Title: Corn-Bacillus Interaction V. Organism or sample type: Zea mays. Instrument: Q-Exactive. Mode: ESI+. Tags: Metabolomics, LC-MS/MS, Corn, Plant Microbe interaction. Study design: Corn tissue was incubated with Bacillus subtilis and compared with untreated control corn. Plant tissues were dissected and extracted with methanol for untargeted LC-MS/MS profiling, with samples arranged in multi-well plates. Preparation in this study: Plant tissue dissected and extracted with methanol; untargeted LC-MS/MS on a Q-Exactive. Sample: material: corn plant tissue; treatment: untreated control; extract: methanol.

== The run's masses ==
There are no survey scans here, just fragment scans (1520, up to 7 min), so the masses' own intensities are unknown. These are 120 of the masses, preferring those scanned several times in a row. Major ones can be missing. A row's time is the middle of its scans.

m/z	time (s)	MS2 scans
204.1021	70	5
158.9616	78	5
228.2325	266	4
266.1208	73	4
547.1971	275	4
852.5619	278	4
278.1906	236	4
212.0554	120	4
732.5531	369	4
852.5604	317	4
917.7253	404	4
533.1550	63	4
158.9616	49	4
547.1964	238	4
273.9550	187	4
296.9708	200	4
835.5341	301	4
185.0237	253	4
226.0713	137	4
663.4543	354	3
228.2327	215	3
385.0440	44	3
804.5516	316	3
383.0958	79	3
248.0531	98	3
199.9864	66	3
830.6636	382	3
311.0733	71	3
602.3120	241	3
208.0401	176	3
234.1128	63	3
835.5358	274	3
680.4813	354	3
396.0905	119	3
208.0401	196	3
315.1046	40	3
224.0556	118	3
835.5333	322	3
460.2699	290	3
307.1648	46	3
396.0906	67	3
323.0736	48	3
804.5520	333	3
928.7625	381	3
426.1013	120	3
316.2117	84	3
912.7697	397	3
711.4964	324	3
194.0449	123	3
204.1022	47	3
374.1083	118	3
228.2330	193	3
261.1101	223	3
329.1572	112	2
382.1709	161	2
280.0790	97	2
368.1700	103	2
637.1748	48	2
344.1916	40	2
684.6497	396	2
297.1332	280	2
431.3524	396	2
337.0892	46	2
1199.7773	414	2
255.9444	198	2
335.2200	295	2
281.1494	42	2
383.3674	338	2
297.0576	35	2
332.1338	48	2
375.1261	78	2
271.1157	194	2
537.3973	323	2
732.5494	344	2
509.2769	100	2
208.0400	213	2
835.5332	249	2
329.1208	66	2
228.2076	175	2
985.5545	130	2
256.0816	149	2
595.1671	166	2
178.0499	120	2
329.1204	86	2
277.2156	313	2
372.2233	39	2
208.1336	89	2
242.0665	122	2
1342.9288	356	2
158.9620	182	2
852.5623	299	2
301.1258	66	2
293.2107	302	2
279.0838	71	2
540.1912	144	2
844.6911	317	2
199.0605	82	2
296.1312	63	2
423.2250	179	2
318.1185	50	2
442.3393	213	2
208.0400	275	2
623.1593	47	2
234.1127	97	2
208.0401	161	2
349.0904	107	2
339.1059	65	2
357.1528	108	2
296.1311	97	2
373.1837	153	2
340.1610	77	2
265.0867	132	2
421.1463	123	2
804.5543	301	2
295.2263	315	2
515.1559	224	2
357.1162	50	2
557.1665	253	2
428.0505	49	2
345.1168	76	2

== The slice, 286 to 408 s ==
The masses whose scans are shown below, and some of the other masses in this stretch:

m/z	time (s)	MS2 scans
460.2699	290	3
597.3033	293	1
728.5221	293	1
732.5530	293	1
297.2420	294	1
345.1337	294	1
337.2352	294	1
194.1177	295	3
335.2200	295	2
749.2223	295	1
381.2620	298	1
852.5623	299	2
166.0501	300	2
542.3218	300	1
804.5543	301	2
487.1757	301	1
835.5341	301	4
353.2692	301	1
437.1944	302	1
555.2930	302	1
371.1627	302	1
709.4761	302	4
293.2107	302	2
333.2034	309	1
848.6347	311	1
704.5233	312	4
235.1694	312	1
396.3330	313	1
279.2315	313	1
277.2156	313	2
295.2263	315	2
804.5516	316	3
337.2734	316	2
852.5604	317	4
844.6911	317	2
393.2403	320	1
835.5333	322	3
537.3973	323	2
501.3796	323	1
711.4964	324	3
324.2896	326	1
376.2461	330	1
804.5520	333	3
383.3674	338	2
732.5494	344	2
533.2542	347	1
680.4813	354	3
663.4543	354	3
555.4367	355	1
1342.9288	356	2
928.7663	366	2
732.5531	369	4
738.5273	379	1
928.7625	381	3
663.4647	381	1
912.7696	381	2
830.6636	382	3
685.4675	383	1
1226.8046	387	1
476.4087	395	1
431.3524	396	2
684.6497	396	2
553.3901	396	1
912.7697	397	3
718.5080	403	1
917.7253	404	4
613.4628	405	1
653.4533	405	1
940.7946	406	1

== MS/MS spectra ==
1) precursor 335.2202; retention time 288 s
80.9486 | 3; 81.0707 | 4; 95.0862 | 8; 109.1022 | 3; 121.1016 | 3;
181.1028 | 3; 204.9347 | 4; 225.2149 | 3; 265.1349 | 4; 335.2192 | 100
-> Best ion formula, uncertain: C18H32NaO4+. A better scan would help confirm this. Estimated probability 0.77.
Peaks: 81.0707: C6H9+; 95.0862: C7H11+; 109.1022: C8H13+; 121.1016: C9H13+; 335.2192: precursor

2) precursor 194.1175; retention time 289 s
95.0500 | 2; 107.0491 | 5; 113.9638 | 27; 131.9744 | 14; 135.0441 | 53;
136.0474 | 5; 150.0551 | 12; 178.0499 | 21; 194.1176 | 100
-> Ion C11H16NO2+, likely [M+H]+ of C11H15NO2; structure open. Estimated probability 0.73.
Peaks: 95.0500: C6H7O+; 107.0491: C7H7O+; 135.0441: C8H7O2+; 150.0551: C8H8NO2+; 194.1176: precursor

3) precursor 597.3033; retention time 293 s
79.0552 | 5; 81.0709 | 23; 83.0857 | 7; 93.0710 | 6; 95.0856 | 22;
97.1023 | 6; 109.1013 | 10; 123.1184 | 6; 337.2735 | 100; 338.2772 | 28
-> Tentatively the lipid LPI 18:2 (C27H49O12P, [M+H]+). A better scan would help confirm this. Estimated probability 0.55.
Peaks: 79.0552: C6H7+; 81.0709: C6H9+; 83.0857: C6H11+; 95.0856: C7H11+; 109.1013: C8H13+; 337.2735: C21H37O3+

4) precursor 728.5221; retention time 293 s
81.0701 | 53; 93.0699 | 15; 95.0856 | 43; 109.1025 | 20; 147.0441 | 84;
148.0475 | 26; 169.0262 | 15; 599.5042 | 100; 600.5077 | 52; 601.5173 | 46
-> Best ion formula, uncertain: C40H75NO8P+. Estimated probability 0.79.
Peaks: 81.0701: C6H9+; 93.0699: C7H9+; 95.0856: C7H11+; 147.0441: C9H7O2+; 169.0262: C4H10O5P+; 599.5042: C39H67O4+; 601.5173: C39H69O4+

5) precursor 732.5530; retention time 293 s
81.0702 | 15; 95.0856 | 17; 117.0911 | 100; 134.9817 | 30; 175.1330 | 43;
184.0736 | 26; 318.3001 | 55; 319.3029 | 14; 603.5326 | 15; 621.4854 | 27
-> Ranked ion formulas (unconfirmed): C40H79NO8P+, score 0.64. If right, neutral C40H78NO8P, [M+H]+. Assuming C40H79NO8P+: peaks explained: 621.4854 C34H70O7P+, 603.5326 C39H71O4+, 318.3001 C18H40NO3+, 184.0736 C5H15NO4P+, 175.1330 C9H19O3+, 117.0911 C6H13O2+, 95.0856 C7H11+, 81.0702 C6H9+.

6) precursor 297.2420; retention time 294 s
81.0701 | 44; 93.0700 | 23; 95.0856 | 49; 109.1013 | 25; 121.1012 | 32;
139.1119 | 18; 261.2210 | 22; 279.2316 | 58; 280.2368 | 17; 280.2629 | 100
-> Ion formula C18H33O3+; adduct and structure open. Estimated probability 1.00.
Peaks: 81.0701: C6H9+; 93.0700: C7H9+; 95.0856: C7H11+; 109.1013: C8H13+; 121.1012: C9H13+; 139.1119: C9H15O+; 261.2210: C18H29O+; 279.2316: C18H31O2+

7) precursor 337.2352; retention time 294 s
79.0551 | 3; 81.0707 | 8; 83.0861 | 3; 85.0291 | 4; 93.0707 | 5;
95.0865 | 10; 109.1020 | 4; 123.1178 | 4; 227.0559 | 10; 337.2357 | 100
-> Ion C18H34NaO4+, likely [M+Na]+ of C18H34O4; structure open. Estimated probability 0.91.
Peaks: 79.0551: C6H7+; 81.0707: C6H9+; 83.0861: C6H11+; 85.0291: C4H5O2+; 93.0707: C7H9+; 95.0865: C7H11+; 109.1020: C8H13+; 123.1178: C9H15+; 337.2357: precursor

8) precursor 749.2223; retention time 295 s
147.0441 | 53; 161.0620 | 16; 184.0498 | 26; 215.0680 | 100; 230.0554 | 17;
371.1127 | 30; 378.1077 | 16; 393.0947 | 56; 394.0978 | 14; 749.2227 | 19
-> Ion C40H38NaO13+, likely [M+Na]+ of C40H38O13; structure open. Estimated probability 0.81.
Peaks: 147.0441: C9H7O2+; 184.0498: C10H9NaO2+•; 215.0680: C11H12NaO3+; 230.0554: C11H11NaO4+•; 371.1127: C20H19O7+; 378.1077: C20H19NaO6+•; 393.0947: C20H18NaO7+; 749.2227: precursor

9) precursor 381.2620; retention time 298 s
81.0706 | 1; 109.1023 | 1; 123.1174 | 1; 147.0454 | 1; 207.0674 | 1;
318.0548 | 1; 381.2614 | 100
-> Best ion formula, uncertain: C20H38NaO5+. This ion alone may not settle the call.

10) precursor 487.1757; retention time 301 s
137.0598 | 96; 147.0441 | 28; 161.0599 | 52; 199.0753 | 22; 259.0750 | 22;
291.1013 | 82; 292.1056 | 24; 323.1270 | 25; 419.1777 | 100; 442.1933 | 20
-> Ion C29H27O7+, likely [M+H]+ of C29H26O7; structure open. A better scan would help confirm this. Estimated probability 0.82.
Peaks: 137.0598: C8H9O2+; 147.0441: C9H7O2+; 161.0599: C10H9O2+; 199.0753: C13H11O2+; 259.0750: C18H11O2+; 291.1013: C19H15O3+; 323.1270: C20H19O4+

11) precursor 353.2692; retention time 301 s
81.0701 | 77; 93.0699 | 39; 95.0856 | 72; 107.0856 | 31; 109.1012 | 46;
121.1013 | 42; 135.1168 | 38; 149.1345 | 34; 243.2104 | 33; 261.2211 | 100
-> Tentatively the lipid MG 18:3 (C21H36O4, [M+H]+). Estimated probability 0.56.
Peaks: 81.0701: C6H9+; 93.0699: C7H9+; 95.0856: C7H11+; 107.0856: C8H11+; 109.1012: C8H13+; 121.1013: C9H13+; 135.1168: C10H15+; 243.2104: C18H27+; 261.2211: C18H29O+

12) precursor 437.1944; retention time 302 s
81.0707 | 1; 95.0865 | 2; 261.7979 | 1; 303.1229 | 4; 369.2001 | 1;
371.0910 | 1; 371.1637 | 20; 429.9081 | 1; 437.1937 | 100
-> [M+Na]+ of C24H30O6; best candidate, uncertain: Eplerenone, COC(=O)C1CC2=CC(=O)CCC2(C)C23OC2CC2(C)C(CCC24CCC(=O)O4)C13. Estimated probability 0.68.
Candidates for C24H30O6 [M+Na]+, with the chance of each: Eplerenone, COC(=O)C1CC2=CC(=O)CCC2(C)C23OC2CC2(C)C(CCC24CCC(=O)O4)C13: 68%; not listed: 32%
Peaks: 81.0707: C6H9+; 95.0865: C7H11+; 303.1229: C17H19O5+; 437.1937: precursor

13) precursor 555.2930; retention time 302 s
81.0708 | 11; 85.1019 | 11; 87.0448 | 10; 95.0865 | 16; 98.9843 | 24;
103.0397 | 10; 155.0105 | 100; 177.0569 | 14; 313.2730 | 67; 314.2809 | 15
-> Probably LPI 16:0, C25H49O12P, as [M+H-H2O]+. Estimated probability 0.79.
Peaks: 81.0708: C6H9+; 85.1019: C6H13+; 87.0448: C4H7O2+; 95.0865: C7H11+; 98.9843: H4O4P+; 103.0397: C4H7O3+; 155.0105: C3H8O5P+; 313.2730: C19H37O3+

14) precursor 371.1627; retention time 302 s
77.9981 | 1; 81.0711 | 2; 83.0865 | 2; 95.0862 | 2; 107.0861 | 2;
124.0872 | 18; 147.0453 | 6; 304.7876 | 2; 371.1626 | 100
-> Ranked ion formulas (unconfirmed): C20H24ClN4O+, score 0.24. Fragments with one fitting formula: 107.0861 C8H11+, 95.0862 C7H11+.

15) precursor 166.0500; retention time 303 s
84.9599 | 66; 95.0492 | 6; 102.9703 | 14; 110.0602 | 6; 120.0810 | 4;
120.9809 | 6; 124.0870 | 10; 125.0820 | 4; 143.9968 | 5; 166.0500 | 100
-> Likely calcium adduct ion: CaC2H12N3O3+. Estimated probability 0.59.

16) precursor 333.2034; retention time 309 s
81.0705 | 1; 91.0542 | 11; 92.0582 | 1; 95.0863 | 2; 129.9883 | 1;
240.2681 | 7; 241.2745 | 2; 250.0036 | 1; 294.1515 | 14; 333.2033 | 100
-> Ion formula C18H30NaO4+; adduct and structure open. A better scan would help confirm this.

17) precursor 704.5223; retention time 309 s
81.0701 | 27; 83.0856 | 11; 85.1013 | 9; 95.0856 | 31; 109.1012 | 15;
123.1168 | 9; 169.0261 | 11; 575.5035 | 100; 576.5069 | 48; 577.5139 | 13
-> Ion C38H75NO8P+, likely [M+NH4]+ of C38H71O8P; structure open. Estimated probability 0.97.
Peaks: 81.0701: C6H9+; 83.0856: C6H11+; 85.1013: C6H13+; 95.0856: C7H11+; 109.1012: C8H13+; 123.1168: C9H15+; 169.0261: C4H10O5P+; 575.5035: C37H67O4+

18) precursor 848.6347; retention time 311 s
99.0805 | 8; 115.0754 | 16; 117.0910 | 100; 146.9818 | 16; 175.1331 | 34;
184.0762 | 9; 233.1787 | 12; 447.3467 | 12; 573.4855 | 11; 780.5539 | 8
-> [M+NH4]+ of C42H86O15, probably CC(O)COC(C)COC(C)COC(C)COC(C)COC(C)COC(C)COC(C)COC(C)COC(C)COC(C)COC(C)COC(C)COC(C)CO. Estimated probability 0.75. Likely class: Organooxygen compounds.
Candidates for C42H86O15 [M+NH4]+, with the chance of each: CC(O)COC(C)COC(C)COC(C)COC(C)COC(C)COC(C)COC(C)COC(C)COC(C)COC(C)COC(C)COC(C)COC(C)CO: 75%; not listed: 25%
Peaks: 99.0805: C6H11O+; 115.0754: C6H11O2+; 117.0910: C6H13O2+; 175.1331: C9H19O3+; 184.0762: C12H10NO+; 447.3467: C28H47O4+

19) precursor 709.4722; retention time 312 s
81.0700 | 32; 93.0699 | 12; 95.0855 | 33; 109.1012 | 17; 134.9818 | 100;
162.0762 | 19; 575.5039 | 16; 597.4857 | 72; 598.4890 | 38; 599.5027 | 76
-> Fragments with one fitting formula: 109.1012 C8H13+, 95.0855 C7H11+, 93.0699 C7H9+, 81.0700 C6H9+.

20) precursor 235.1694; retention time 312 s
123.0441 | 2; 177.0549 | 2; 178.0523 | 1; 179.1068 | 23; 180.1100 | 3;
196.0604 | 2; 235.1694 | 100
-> [M+H]+ of C15H22O2, probably 3,5-Ditert-butyl-4-hydroxybenzaldehyde, CC(C)(C)c1cc(C=O)cc(C(C)(C)C)c1O. Estimated probability 0.90.
Candidates for C15H22O2 [M+H]+, with the chance of each: 3,5-Ditert-butyl-4-hydroxybenzaldehyde, CC(C)(C)c1cc(C=O)cc(C(C)(C)C)c1O: 90%; 3,5-Di-tert-butylsalicylaldehyde, CC(C)(C)c1cc(C=O)c(O)c(C(C)(C)C)c1: 5%; not listed: 5%
Peaks: 123.0441: C7H7O2+; 179.1068: C11H15O2+ from *c1cc(C=O)cc(C(C)(C)C)c1O; 235.1694: precursor

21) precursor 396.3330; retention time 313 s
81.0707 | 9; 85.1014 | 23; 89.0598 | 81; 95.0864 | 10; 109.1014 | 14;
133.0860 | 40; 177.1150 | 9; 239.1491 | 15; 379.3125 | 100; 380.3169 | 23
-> Ion C20H46NO6+, likely [M+NH4]+ of C20H42O6; structure open. Estimated probability 0.95. Likely class: Organooxygen compounds.
Candidates for C20H42O6 [M+NH4]+, with the chance of each: 2-[2-[2-[2-(2-decoxyethoxy)ethoxy]ethoxy]ethoxy]ethanol, CCCCCCCCCCOCCOCCOCCOCCOCCO: 45%; CCCCCCC(C)CCOCCOCCOCCOCCOCCO: 7%; CCC(C)CCCCCCOCCOCCOCCOCCOCCO: 6%; CC(C)CCCC(C)CCOCCOCCOCCOCCOCCO: 5%; CC(C)CCCCCCCOCCOCCOCCOCCOCCO: 3%; not listed: 34%
Peaks: 81.0707: C6H9+; 85.1014: C6H13+; 89.0598: C4H9O2+; 95.0864: C7H11+; 109.1014: C8H13+; 133.0860: C6H13O3+; 239.1491: C10H23O6+

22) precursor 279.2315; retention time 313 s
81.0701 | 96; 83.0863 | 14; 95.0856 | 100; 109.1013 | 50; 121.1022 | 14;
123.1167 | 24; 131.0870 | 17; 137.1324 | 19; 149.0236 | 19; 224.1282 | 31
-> Ion formula C18H31O2+; adduct and structure open. A better scan would help confirm this. Estimated probability 0.93.
Peaks: 81.0701: C6H9+; 83.0863: C6H11+; 95.0856: C7H11+; 109.1013: C8H13+; 121.1022: C9H13+; 123.1167: C9H15+; 137.1324: C10H17+

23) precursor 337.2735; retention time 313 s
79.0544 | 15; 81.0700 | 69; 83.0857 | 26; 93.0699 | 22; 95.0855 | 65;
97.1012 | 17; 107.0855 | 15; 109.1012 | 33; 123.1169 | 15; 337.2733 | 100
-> Tentatively the lipid MG 18:2 (C21H38O4, [M+H-H2O]+). Estimated probability 0.58.
Peaks: 79.0544: C6H7+; 81.0700: C6H9+; 83.0857: C6H11+; 93.0699: C7H9+; 95.0855: C7H11+; 97.1012: C7H13+; 107.0855: C8H11+; 109.1012: C8H13+; 123.1169: C9H15+; 337.2733: precursor

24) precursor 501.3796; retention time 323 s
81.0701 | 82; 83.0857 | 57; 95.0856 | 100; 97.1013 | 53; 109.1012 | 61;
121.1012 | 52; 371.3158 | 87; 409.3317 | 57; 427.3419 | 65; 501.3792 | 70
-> C28H53O7+ fits the precursor's mass; [M+H]+ of C28H52O7. Structure not assigned.
Peaks: 81.0701: C6H9+; 83.0857: C6H11+; 95.0856: C7H11+; 97.1013: C7H13+; 109.1012: C8H13+; 121.1012: C9H13+; 371.3158: C22H43O4+; 409.3317: C25H45O4+; 427.3419: C25H47O5+; 501.3792: precursor

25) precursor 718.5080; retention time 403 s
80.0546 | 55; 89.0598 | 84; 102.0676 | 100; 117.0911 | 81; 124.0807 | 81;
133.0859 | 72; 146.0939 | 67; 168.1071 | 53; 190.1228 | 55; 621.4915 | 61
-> Fragments with one fitting formula: 133.0859 C6H13O3+, 117.0911 C6H13O2+, 89.0598 C4H9O2+.

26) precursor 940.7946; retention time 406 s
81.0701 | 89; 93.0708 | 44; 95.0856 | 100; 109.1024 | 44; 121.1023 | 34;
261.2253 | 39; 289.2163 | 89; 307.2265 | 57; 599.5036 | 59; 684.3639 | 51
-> Fragments with one fitting formula: 95.0856 C7H11+, 81.0701 C6H9+.

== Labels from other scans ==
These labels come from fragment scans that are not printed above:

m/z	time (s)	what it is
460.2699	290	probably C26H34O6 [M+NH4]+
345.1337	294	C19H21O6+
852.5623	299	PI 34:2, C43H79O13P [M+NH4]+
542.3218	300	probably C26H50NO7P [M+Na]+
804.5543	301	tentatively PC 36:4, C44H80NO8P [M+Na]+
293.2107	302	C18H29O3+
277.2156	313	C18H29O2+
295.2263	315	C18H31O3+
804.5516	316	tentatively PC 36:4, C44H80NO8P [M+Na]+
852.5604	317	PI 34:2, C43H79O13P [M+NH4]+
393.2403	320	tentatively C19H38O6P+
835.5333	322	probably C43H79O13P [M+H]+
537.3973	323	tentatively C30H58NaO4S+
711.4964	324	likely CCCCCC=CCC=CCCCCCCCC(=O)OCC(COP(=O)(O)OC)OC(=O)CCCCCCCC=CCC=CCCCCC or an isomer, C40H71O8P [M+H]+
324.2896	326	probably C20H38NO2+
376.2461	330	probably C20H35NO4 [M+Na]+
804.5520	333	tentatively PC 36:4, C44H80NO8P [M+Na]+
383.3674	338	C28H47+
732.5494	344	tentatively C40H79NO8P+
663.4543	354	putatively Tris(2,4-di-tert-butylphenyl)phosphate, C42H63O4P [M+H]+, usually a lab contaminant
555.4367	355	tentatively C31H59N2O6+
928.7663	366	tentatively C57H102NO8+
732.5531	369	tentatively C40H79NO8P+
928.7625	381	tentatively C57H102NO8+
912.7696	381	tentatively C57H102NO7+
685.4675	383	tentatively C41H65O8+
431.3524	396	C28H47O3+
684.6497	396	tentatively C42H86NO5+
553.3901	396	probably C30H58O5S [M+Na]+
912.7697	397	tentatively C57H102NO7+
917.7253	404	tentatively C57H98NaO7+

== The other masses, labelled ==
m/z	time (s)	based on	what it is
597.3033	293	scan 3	tentatively LPI 18:2, C27H49O12P [M+H]+
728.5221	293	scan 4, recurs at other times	tentatively C40H75NO8P+ (perhaps background, or a peak's tail)
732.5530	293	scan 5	unassigned
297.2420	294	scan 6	C18H33O3+
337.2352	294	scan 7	probably C18H34O4 [M+Na]+
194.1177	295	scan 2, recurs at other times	probably C11H15NO2 [M+H]+ (perhaps background, or a peak's tail)
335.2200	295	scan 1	tentatively C18H32NaO4+
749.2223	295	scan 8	probably C40H38O13 [M+Na]+
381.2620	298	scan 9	tentatively C20H38NaO5+
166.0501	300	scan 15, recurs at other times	probably a calcium adduct ion (perhaps background, or a peak's tail)
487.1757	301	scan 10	probably C29H26O7 [M+H]+
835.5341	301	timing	probably [M+H]+ of the molecule that gives 852.5623 (PI 34:2)
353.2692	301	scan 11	tentatively MG 18:3, C21H36O4 [M+H]+
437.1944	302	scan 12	tentatively Eplerenone, C24H30O6 [M+Na]+
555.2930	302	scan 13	likely LPI 16:0, C25H49O12P [M+H-H2O]+
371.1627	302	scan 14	unassigned
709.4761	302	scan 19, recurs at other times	unassigned (perhaps background, or a peak's tail)
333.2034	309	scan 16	probably C18H30NaO4+
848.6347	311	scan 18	likely CC(O)COC(C)COC(C)COC(C)COC(C)COC(C)COC(C)COC(C)COC(C)COC(C)COC(C)COC(C)COC(C)COC(C)CO, C42H86O15 [M+NH4]+, usually a lab contaminant
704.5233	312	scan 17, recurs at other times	probably C38H71O8P [M+NH4]+ (perhaps background, or a peak's tail)
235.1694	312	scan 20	likely 3,5-Ditert-butyl-4-hydroxybenzaldehyde, C15H22O2 [M+H]+, usually a lab contaminant
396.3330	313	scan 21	probably C20H42O6 [M+NH4]+
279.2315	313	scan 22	probably C18H31O2+
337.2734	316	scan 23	tentatively MG 18:2, C21H38O4 [M+H-H2O]+
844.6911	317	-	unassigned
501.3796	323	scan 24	probably C28H52O7 [M+H]+
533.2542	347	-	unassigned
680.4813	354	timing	probably [M+NH4]+ of the molecule that gives 663.4543 (putatively Tris(2,4-di-tert-butylphenyl)phosphate), usually a lab contaminant
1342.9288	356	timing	probably [2M+NH4]+ of the molecule that gives 663.4543 (putatively Tris(2,4-di-tert-butylphenyl)phosphate), usually a lab contaminant
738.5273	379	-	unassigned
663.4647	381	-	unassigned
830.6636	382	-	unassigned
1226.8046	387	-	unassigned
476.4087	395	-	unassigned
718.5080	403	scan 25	unassigned
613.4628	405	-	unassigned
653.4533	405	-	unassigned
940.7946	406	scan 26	unassigned

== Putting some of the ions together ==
- At 299 s, 2 masses probably come from one molecule, PI 34:2 (C43H79O13P): 852.5623 [M+NH4]+ and 835.5341 [M+H]+.
- At 354 s, 3 masses probably come from one molecule, putatively Tris(2,4-di-tert-butylphenyl)phosphate (C42H63O4P), usually a lab contaminant: 663.4543 [M+H]+, 680.4813 [M+NH4]+ and 1342.9288 [2M+NH4]+.